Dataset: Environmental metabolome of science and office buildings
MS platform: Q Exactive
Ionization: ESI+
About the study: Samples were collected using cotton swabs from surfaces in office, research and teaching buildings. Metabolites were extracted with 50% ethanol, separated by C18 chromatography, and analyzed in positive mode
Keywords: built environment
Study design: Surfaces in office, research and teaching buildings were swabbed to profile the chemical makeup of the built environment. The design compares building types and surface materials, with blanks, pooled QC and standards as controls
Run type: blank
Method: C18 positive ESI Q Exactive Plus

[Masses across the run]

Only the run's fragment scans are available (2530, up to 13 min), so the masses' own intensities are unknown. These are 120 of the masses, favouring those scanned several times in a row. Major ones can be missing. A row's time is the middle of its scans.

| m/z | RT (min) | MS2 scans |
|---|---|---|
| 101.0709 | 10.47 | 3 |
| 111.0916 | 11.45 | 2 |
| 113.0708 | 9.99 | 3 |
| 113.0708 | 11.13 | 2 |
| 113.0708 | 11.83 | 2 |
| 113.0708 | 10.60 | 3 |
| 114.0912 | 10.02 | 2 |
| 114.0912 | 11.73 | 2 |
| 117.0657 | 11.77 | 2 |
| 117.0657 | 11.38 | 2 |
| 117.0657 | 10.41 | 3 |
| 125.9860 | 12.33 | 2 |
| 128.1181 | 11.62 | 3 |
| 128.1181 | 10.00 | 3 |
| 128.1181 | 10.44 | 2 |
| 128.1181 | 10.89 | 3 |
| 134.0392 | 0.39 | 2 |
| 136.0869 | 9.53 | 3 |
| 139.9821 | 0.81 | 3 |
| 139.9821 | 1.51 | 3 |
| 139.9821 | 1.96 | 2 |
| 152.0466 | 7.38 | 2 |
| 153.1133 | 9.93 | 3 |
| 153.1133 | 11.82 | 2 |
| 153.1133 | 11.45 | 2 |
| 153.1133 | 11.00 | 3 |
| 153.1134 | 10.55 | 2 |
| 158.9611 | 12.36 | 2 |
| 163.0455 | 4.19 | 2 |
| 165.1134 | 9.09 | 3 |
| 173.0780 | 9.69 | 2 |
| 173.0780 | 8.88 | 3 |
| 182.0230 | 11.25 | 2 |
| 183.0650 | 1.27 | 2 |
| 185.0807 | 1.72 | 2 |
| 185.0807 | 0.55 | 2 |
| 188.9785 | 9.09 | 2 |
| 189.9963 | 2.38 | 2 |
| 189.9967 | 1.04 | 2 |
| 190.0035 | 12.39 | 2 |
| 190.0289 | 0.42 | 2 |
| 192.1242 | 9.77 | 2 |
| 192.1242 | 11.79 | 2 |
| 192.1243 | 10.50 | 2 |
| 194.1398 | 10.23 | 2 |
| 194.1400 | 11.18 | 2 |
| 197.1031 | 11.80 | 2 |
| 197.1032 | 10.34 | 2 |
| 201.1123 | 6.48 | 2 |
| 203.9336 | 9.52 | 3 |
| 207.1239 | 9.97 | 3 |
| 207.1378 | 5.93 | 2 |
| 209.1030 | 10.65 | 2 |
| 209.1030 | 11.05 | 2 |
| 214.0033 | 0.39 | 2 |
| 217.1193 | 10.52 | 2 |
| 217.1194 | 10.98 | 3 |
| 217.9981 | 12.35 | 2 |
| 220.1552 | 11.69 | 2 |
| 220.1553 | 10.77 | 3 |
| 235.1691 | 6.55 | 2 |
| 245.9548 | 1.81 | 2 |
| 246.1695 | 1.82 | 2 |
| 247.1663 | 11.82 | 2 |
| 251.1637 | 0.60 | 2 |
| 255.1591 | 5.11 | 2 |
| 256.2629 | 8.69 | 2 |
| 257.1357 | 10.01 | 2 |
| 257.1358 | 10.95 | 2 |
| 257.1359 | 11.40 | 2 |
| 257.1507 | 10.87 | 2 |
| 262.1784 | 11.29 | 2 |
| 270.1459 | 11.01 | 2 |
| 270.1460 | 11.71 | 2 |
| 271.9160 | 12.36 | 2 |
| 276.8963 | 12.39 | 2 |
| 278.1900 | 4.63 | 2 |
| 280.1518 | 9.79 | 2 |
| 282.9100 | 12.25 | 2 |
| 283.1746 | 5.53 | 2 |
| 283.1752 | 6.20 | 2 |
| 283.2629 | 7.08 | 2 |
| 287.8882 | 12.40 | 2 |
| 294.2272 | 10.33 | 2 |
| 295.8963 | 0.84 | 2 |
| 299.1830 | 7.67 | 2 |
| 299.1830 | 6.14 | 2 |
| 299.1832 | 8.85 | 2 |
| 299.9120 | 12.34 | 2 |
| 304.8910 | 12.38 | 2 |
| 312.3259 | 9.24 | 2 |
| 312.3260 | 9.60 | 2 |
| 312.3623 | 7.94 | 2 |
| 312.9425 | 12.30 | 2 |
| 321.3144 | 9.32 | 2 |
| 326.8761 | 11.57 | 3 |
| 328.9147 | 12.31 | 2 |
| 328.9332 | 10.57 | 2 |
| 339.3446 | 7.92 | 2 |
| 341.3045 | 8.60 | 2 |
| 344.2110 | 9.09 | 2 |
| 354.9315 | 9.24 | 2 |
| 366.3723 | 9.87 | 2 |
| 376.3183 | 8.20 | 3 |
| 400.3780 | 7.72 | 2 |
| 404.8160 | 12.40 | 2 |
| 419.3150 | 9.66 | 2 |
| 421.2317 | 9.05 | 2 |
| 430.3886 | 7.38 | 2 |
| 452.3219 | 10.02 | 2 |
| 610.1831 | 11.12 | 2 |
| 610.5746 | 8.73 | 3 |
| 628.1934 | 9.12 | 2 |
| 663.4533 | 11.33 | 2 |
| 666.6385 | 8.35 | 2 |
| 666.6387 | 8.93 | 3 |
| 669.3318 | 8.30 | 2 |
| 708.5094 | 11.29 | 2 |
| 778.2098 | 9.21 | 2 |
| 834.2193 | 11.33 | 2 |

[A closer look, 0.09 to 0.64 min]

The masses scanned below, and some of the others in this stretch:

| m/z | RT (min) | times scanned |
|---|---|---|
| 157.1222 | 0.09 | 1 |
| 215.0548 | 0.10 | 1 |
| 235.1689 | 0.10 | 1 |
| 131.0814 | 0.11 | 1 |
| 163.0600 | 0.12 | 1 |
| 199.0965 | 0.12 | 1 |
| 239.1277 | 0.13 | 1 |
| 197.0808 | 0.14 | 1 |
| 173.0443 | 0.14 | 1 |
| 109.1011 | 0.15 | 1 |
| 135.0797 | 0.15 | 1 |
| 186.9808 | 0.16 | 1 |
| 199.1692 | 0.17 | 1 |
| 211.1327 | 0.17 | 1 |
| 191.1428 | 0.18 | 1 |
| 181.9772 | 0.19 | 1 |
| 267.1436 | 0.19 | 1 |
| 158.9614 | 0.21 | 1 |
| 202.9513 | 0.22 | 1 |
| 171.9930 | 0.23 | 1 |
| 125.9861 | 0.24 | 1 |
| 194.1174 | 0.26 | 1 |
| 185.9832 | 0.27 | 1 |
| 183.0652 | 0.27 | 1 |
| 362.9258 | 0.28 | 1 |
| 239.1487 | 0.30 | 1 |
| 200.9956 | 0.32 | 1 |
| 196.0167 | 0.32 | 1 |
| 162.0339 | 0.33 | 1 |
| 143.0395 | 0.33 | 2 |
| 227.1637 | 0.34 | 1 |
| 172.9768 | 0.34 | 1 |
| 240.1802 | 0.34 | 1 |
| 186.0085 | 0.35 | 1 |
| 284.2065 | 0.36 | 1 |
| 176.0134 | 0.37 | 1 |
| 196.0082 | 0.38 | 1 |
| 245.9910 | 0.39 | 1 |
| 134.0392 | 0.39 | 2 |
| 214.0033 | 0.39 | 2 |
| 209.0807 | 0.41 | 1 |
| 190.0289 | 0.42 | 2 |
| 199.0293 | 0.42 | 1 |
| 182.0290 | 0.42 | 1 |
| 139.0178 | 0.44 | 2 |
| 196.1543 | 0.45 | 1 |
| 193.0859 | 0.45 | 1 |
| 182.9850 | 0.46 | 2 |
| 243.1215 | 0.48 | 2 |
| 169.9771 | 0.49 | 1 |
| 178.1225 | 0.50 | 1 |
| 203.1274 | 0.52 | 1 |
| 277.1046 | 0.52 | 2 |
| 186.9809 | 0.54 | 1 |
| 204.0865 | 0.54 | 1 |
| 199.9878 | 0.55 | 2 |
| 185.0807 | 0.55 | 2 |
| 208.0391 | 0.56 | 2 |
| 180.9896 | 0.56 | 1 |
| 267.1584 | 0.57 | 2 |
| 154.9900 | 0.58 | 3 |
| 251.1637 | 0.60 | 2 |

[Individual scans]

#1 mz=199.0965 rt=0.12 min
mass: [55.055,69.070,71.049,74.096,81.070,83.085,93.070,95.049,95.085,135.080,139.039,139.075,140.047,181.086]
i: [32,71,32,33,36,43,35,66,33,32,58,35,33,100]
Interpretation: Ion C10H15O4+, likely [M+H]+ of C10H14O4; structure open.
Assigned peaks: m/z 55.055 C4H7+; m/z 69.070 C5H9+; m/z 71.049 C4H7O+; m/z 81.070 C6H9+; m/z 83.085 C6H11+; m/z 93.070 C7H9+; m/z 95.049 C6H7O+; m/z 95.085 C7H11+; m/z 135.080 C9H11O+ loss of CH2O2 + H2O; m/z 139.039 C7H7O3+ loss of C3H8O; m/z 139.075 C8H11O2+ loss of C2H4O2; m/z 140.047 C7H8O3+•; m/z 181.086 C10H13O3+ loss of H2O

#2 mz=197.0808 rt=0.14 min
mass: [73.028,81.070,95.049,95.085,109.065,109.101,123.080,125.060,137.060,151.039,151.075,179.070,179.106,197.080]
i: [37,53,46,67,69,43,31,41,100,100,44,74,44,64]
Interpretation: Ion C10H13O4+, likely [M+H]+ of C10H12O4; structure open.
Assigned peaks: m/z 73.028 C3H5O2+; m/z 81.070 C6H9+; m/z 95.049 C6H7O+; m/z 95.085 C7H11+; m/z 109.065 C7H9O+ loss of C3H4O3; m/z 109.101 C8H13+ loss of C2O4; m/z 123.080 C8H11O+ loss of C2H2O3; m/z 125.060 C7H9O2+ loss of C3H4O2; m/z 137.060 C8H9O2+ loss of C2H4O2; m/z 151.039 C8H7O3+ loss of C2H6O; m/z 151.075 C9H11O2+ loss of CH2O2; m/z 179.070 C10H11O3+ loss of H2O; m/z 197.080 C10H13O4+ (precursor)

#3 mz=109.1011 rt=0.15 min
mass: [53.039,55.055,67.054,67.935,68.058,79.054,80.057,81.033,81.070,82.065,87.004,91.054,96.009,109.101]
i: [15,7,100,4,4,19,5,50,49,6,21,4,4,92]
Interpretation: Ion formula C8H13+; adduct and structure open.
Assigned peaks: m/z 53.039 C4H5+ loss of C4H8; m/z 55.055 C4H7+ loss of C4H6; m/z 67.054 C5H7+ loss of C3H6; m/z 79.054 C6H7+ loss of C2H6; m/z 81.070 C6H9+ loss of C2H4; m/z 109.101 C8H13+ (precursor)

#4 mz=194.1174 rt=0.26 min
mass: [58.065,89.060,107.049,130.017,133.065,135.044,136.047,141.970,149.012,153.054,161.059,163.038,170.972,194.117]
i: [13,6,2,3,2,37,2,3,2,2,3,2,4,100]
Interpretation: Ion formula C11H16NO2+; adduct and structure open.
Ranked candidates: (3-carboxyphenyl)methyl-trimethylazanium, C[N+](C)(C)Cc1cccc(C(=O)O)c1 as [M]+, p=0.22; (4-carboxyphenyl)methyl-trimethylazanium, C[N+](C)(C)Cc1ccc(C(=O)O)cc1 as [M]+, p=0.17; 1,3-Benzodioxolylbutanamine, CCC(N)Cc1ccc2c(c1)OCO2 as [M+H]+, p=0.11; C[N+](C)(C)CC(=O)c1ccc(O)cc1 as [M]+ (in silico), p=0.03; something else, p=0.47
Assigned peaks: m/z 58.065 C3H8N+; m/z 107.049 C7H7O+ loss of C4H9NO; m/z 133.065 C9H9O+ loss of C2H7NO; m/z 135.044 C8H7O2+ loss of C3H9N; m/z 194.117 C11H16NO2+ (precursor)

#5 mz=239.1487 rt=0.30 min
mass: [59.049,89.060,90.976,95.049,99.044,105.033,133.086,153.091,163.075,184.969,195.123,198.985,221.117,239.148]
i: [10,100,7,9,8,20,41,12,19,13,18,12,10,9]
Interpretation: Tentatively pentaethylene glycol, OCCOCCOCCOCCOCCO or a related isomer (C10H22O6, [M+H]+).
Ranked candidates for C10H22O6 [M+H]+: pentaethylene glycol, OCCOCCOCCOCCOCCO, p=0.38; something else, p=0.62
Assigned peaks: m/z 59.049 C3H7O+; m/z 89.060 C4H9O2+; m/z 95.049 C6H7O+; m/z 99.044 C5H7O2+; m/z 105.033 C7H5O+; m/z 133.086 C6H13O3+; m/z 153.091 C9H13O2+; m/z 195.123 C8H19O5+ loss of C2H4O; m/z 239.148 C10H23O6+ (precursor)

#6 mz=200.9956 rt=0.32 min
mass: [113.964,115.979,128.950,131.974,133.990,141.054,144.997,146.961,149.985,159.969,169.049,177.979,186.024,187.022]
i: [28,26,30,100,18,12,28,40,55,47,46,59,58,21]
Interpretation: Likely iron adduct ion: FeC5H9N2O3+.

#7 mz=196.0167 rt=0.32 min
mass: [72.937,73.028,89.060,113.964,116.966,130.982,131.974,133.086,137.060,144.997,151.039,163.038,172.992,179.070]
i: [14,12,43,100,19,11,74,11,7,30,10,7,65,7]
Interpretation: Reads as metal adduct ion.

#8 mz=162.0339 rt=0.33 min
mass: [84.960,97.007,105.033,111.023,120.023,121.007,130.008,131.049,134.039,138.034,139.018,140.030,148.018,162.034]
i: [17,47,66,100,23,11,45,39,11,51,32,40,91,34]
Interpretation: Neutral losses: CO to 134.039, CH4O to 130.008, C2H2O to 120.023.

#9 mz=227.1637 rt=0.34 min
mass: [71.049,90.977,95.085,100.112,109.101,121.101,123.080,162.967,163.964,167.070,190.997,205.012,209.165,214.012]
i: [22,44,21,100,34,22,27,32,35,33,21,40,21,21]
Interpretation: Ion C13H23O3+, likely [M+H]+ of C13H22O3; structure open. Much of the strong signal is not assigned to this ion.

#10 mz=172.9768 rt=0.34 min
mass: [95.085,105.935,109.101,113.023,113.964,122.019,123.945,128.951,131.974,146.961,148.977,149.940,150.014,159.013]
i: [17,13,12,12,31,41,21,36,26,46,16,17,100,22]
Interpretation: Reads as inorganic or metal-containing ion.

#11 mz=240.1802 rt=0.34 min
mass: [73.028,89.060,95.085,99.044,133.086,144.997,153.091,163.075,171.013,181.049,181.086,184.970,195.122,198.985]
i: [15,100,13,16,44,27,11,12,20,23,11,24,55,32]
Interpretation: Ion C10H26NO5+, likely [M+NH4]+ of C10H22O5; structure open. A better scan would help confirm this.
Ranked candidates for C10H22O5 [M+NH4]+: 3,6,9,12-Tetraoxatetradecan-1-ol, CCOCCOCCOCCOCCO, p=0.15; something else, p=0.85
Assigned peaks: m/z 73.028 C3H5O2+; m/z 89.060 C4H9O2+; m/z 95.085 C7H11+; m/z 99.044 C5H7O2+; m/z 195.122 C8H19O5+ loss of C2H7N

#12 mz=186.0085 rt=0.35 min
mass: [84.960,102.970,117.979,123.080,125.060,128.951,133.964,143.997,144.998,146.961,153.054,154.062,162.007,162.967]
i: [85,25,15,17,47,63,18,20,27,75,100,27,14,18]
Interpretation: Reads as inorganic or metal-containing ion. A better scan would help confirm this.

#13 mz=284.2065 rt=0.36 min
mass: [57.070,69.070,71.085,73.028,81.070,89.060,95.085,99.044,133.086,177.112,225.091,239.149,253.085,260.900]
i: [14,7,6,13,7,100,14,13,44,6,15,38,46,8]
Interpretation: Ion C12H30NO6+, likely [M+NH4]+ of C12H26O6; structure open.
Assigned peaks: m/z 57.070 C4H9+; m/z 69.070 C5H9+; m/z 71.085 C5H11+; m/z 73.028 C3H5O2+; m/z 81.070 C6H9+; m/z 89.060 C4H9O2+; m/z 95.085 C7H11+; m/z 99.044 C5H7O2+; m/z 133.086 C6H13O3+; m/z 239.149 C10H23O6+ loss of C2H7N

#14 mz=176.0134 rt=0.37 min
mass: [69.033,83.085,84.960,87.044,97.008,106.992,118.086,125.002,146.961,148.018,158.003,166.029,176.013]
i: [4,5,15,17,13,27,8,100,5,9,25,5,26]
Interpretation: Neutral losses: H2O to 158.003.

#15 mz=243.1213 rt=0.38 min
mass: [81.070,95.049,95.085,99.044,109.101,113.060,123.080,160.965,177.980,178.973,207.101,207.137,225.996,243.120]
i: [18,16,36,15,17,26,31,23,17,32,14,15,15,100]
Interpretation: Neutral losses: 2 H2O to 207.101, C6H10O5 to 81.070. Fragments with one fitting formula: 123.080 C8H11O+, 113.060 C6H9O2+, 109.101 C8H13+, 99.044 C5H7O2+, 95.085 C7H11+, 95.049 C6H7O+, 81.070 C6H9+.

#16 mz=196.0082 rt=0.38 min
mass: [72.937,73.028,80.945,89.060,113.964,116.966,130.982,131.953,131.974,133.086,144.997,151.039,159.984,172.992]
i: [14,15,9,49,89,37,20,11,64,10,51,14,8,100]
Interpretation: Reads as inorganic or metal-containing ion.

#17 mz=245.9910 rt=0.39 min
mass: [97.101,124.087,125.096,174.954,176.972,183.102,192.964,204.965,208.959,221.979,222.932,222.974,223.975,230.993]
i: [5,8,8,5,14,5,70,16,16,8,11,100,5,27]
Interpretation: Reads as inorganic or metal-containing ion. A better scan would help confirm this.

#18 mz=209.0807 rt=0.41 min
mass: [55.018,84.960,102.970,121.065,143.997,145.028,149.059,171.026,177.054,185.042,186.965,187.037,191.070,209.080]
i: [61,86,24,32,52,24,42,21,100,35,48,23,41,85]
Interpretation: [M+H]+ of C11H12O4; probably Sinapaldehyde, COc1cc(C=CC=O)cc(OC)c1O or a near isomer. A better scan would help confirm this.
Ranked candidates for C11H12O4 [M+H]+: Sinapaldehyde, COc1cc(C=CC=O)cc(OC)c1O, p=0.44; something else, p=0.56
Assigned peaks: m/z 55.018 C3H3O+; m/z 121.065 C8H9O+ loss of C3H4O3; m/z 145.028 C9H5O2+; m/z 149.059 C9H9O2+ loss of C2H4O2; m/z 177.054 C10H9O3+ loss of CH4O; m/z 191.070 C11H11O3+ loss of H2O; m/z 209.080 C11H13O4+ (precursor)

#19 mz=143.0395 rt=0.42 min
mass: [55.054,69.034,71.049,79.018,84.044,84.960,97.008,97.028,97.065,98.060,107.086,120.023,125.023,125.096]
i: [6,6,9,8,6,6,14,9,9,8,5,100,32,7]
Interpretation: Fragments with one fitting formula: 98.060 C5H8NO+, 97.065 C6H9O+, 84.044 C4H6NO+, 71.049 C4H7O+, 69.034 C4H5O+.

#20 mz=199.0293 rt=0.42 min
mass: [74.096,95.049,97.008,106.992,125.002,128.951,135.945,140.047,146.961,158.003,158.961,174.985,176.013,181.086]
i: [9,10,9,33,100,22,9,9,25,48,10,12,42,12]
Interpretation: Unassigned.

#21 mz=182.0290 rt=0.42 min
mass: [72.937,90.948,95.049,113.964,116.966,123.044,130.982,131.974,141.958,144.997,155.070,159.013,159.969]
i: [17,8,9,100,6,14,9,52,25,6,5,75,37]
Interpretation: Not annotated.

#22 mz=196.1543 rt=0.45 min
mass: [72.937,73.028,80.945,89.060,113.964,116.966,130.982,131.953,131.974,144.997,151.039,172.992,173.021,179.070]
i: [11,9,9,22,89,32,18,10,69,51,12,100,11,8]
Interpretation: Ion C8H22NO4+, likely [M+NH4]+ of C8H18O4; structure open. Much of the strong signal is not assigned to this ion.

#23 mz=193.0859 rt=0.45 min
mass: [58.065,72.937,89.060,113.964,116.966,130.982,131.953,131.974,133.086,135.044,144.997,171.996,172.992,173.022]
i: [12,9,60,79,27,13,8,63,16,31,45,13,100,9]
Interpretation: Ion formula C11H13O3+; adduct and structure open. A better scan would help confirm this. Much of the strong signal is not assigned to this ion.

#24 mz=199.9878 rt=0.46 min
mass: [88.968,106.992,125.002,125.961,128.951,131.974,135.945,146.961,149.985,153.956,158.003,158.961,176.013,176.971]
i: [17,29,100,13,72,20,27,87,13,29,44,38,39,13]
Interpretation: Likely iron adduct ion: FeC5H8N2O3+.

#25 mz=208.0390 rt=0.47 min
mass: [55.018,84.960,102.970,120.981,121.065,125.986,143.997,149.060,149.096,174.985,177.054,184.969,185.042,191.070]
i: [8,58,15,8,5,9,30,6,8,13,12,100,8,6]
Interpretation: Likely calcium adduct ion: CaC7H10N3O2+. A better scan would help confirm this.

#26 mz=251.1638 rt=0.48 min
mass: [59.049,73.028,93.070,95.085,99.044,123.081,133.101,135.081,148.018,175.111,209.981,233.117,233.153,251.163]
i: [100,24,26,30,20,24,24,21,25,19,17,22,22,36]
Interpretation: Ion C15H23O3+, likely [M+H]+ of C15H22O3; structure open.
Assigned peaks: m/z 59.049 C3H7O+; m/z 73.028 C3H5O2+; m/z 93.070 C7H9+; m/z 95.085 C7H11+; m/z 99.044 C5H7O2+; m/z 123.081 C8H11O+; m/z 133.101 C10H13+; m/z 135.081 C9H11O+; m/z 175.111 C12H15O+ loss of C3H8O2; m/z 233.153 C15H21O2+ loss of H2O; m/z 251.163 C15H23O3+ (precursor)

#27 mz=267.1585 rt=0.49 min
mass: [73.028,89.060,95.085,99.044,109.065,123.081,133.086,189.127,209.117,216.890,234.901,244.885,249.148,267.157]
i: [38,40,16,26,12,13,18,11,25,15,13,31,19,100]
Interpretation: Neutral losses: H2O to 249.148. Fragments with one fitting formula: 133.086 C6H13O3+, 123.081 C8H11O+, 109.065 C7H9O+, 99.044 C5H7O2+, 95.085 C7H11+, 89.060 C4H9O2+, 73.028 C3H5O2+. Possible markers: 133.086 (polyethylene glycol unit), 89.060 (polyethylene glycol unit).

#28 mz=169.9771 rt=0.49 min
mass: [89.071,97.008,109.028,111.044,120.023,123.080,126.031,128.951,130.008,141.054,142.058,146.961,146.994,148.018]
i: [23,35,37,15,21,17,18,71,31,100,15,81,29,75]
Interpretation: Likely iron adduct ion: FeC4H6N2O2+. A better scan would help confirm this.

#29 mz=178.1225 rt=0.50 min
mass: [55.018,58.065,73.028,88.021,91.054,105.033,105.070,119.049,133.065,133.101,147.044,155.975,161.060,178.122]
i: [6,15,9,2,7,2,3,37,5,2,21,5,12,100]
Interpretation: Ion formula C11H16NO+; adduct and structure open.
Ranked candidates for C11H16NO [M]+: trimethyl(phenacyl)azanium, C[N+](C)(C)CC(=O)c1ccccc1, p=0.33; something else, p=0.67
Assigned peaks: m/z 55.018 C3H3O+; m/z 58.065 C3H8N+; m/z 91.054 C7H7+ loss of C4H9NO; m/z 105.033 C7H5O+ loss of C4H11N; m/z 105.070 C8H9+ loss of C3H7NO; m/z 119.049 C8H7O+ loss of C3H9N; m/z 133.065 C9H9O+ loss of C2H7N; m/z 133.101 C10H13+ loss of CH3NO; m/z 178.122 C11H16NO+ (precursor)

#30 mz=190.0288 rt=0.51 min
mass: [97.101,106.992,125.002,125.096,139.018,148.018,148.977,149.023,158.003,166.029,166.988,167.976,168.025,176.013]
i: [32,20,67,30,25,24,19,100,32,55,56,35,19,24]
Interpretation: Likely calcium adduct ion: CaC7H8N3O+.

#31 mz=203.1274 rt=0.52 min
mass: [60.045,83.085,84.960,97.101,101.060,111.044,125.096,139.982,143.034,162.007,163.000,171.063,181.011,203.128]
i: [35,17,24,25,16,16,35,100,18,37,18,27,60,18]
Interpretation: Best ion formula, uncertain: C10H19O4+. A better scan would help confirm this.

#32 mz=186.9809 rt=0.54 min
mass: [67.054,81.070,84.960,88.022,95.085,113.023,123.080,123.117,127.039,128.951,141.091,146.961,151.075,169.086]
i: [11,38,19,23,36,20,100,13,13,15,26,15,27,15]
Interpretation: Reads as inorganic or metal-containing ion. A better scan would help confirm this.

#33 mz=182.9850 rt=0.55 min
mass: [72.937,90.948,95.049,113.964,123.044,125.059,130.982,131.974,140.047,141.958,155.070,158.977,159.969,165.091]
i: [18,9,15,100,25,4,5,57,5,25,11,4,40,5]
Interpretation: Likely iron adduct ion: FeC5H7N2O2+.

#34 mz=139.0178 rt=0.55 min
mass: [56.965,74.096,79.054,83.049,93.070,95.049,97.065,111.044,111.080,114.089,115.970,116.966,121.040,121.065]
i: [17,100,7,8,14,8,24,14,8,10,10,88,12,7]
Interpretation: No annotation.

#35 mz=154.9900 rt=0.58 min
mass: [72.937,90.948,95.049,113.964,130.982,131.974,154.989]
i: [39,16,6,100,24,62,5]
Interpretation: Reads as inorganic or metal-containing ion.

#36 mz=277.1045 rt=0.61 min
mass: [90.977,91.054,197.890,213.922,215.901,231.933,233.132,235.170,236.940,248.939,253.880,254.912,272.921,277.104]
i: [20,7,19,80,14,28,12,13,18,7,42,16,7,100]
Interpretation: Fragments with one fitting formula: 91.054 C7H7+.

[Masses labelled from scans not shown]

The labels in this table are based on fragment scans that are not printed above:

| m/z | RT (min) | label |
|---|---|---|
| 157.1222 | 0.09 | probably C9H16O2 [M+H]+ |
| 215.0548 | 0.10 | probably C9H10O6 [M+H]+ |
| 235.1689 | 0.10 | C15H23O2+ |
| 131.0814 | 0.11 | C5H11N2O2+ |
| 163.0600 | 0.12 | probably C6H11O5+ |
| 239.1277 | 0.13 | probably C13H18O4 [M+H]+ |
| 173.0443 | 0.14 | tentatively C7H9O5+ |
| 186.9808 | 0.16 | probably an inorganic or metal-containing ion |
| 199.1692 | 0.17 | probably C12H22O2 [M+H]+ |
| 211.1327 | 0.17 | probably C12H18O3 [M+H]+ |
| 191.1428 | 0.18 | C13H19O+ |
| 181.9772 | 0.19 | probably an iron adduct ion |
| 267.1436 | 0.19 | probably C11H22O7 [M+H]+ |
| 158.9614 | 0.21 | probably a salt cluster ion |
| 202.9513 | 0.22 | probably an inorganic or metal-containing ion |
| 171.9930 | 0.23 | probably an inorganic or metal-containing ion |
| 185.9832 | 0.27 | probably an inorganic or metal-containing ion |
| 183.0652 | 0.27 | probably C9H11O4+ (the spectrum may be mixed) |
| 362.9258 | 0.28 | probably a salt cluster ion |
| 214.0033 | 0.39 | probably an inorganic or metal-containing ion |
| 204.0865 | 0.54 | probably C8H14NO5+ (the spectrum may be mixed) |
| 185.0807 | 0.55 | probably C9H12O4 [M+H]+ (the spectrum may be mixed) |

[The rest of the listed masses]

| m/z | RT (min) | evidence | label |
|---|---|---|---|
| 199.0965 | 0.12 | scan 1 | probably C10H14O4 [M+H]+ |
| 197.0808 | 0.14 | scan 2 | probably C10H12O4 [M+H]+ |
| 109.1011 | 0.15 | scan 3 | C8H13+ |
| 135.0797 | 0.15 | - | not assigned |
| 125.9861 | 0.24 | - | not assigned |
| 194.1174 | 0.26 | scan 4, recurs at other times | C11H16NO2+ (perhaps background, or a peak's tail) |
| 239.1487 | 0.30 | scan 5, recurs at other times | tentatively pentaethylene glycol or an isomer, C10H22O6 [M+H]+, usually a lab contaminant (perhaps background, or a peak's tail) |
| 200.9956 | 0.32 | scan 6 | probably an iron adduct ion |
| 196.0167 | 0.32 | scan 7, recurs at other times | probably a metal adduct ion (perhaps background, or a peak's tail) |
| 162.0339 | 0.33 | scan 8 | not assigned |
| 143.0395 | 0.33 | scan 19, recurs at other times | not assigned (perhaps background, or a peak's tail) |
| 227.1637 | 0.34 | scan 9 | probably C13H22O3 [M+H]+ (the spectrum may be mixed) |
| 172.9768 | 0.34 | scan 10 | probably an inorganic or metal-containing ion |
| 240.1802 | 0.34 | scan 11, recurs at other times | probably C10H22O5 [M+NH4]+ (perhaps background, or a peak's tail) |
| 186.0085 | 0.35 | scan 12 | probably an inorganic or metal-containing ion |
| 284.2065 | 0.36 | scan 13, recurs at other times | probably C12H26O6 [M+NH4]+ (perhaps background, or a peak's tail) |
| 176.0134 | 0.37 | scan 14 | not assigned |
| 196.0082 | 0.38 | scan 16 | probably an inorganic or metal-containing ion |
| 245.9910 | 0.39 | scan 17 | probably an inorganic or metal-containing ion |
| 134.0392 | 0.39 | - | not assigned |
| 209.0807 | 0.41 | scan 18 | likely Sinapaldehyde or an isomer, C11H12O4 [M+H]+ |
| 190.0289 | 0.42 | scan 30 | probably a calcium adduct ion |
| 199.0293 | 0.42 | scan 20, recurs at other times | not assigned (perhaps background, or a peak's tail) |
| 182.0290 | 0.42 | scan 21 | not assigned |
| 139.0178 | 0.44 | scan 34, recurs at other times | not assigned (perhaps background, or a peak's tail) |
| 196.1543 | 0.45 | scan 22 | probably C8H18O4 [M+NH4]+ (the spectrum may be mixed) |
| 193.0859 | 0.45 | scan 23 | probably C11H13O3+ (the spectrum may be mixed) |
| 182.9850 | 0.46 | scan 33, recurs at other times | probably an iron adduct ion (perhaps background, or a peak's tail) |
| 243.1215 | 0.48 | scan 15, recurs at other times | not assigned (perhaps background, or a peak's tail) |
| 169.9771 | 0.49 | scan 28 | probably an iron adduct ion |
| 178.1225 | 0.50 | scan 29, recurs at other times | C11H16NO+ (perhaps background, or a peak's tail) |
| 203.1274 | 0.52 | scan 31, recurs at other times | tentatively C10H19O4+ (perhaps background, or a peak's tail) |
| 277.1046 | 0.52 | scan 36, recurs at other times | not assigned (perhaps background, or a peak's tail) |
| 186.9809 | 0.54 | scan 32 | probably an inorganic or metal-containing ion |
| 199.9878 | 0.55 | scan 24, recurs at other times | probably an iron adduct ion (perhaps background, or a peak's tail) |
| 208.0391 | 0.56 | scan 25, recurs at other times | probably a calcium adduct ion (perhaps background, or a peak's tail) |
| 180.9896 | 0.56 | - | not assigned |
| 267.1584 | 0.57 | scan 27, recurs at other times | not assigned (perhaps background, or a peak's tail) |
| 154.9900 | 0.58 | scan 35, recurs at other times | probably an inorganic or metal-containing ion (perhaps background, or a peak's tail) |
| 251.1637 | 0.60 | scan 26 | probably C15H22O3 [M+H]+ |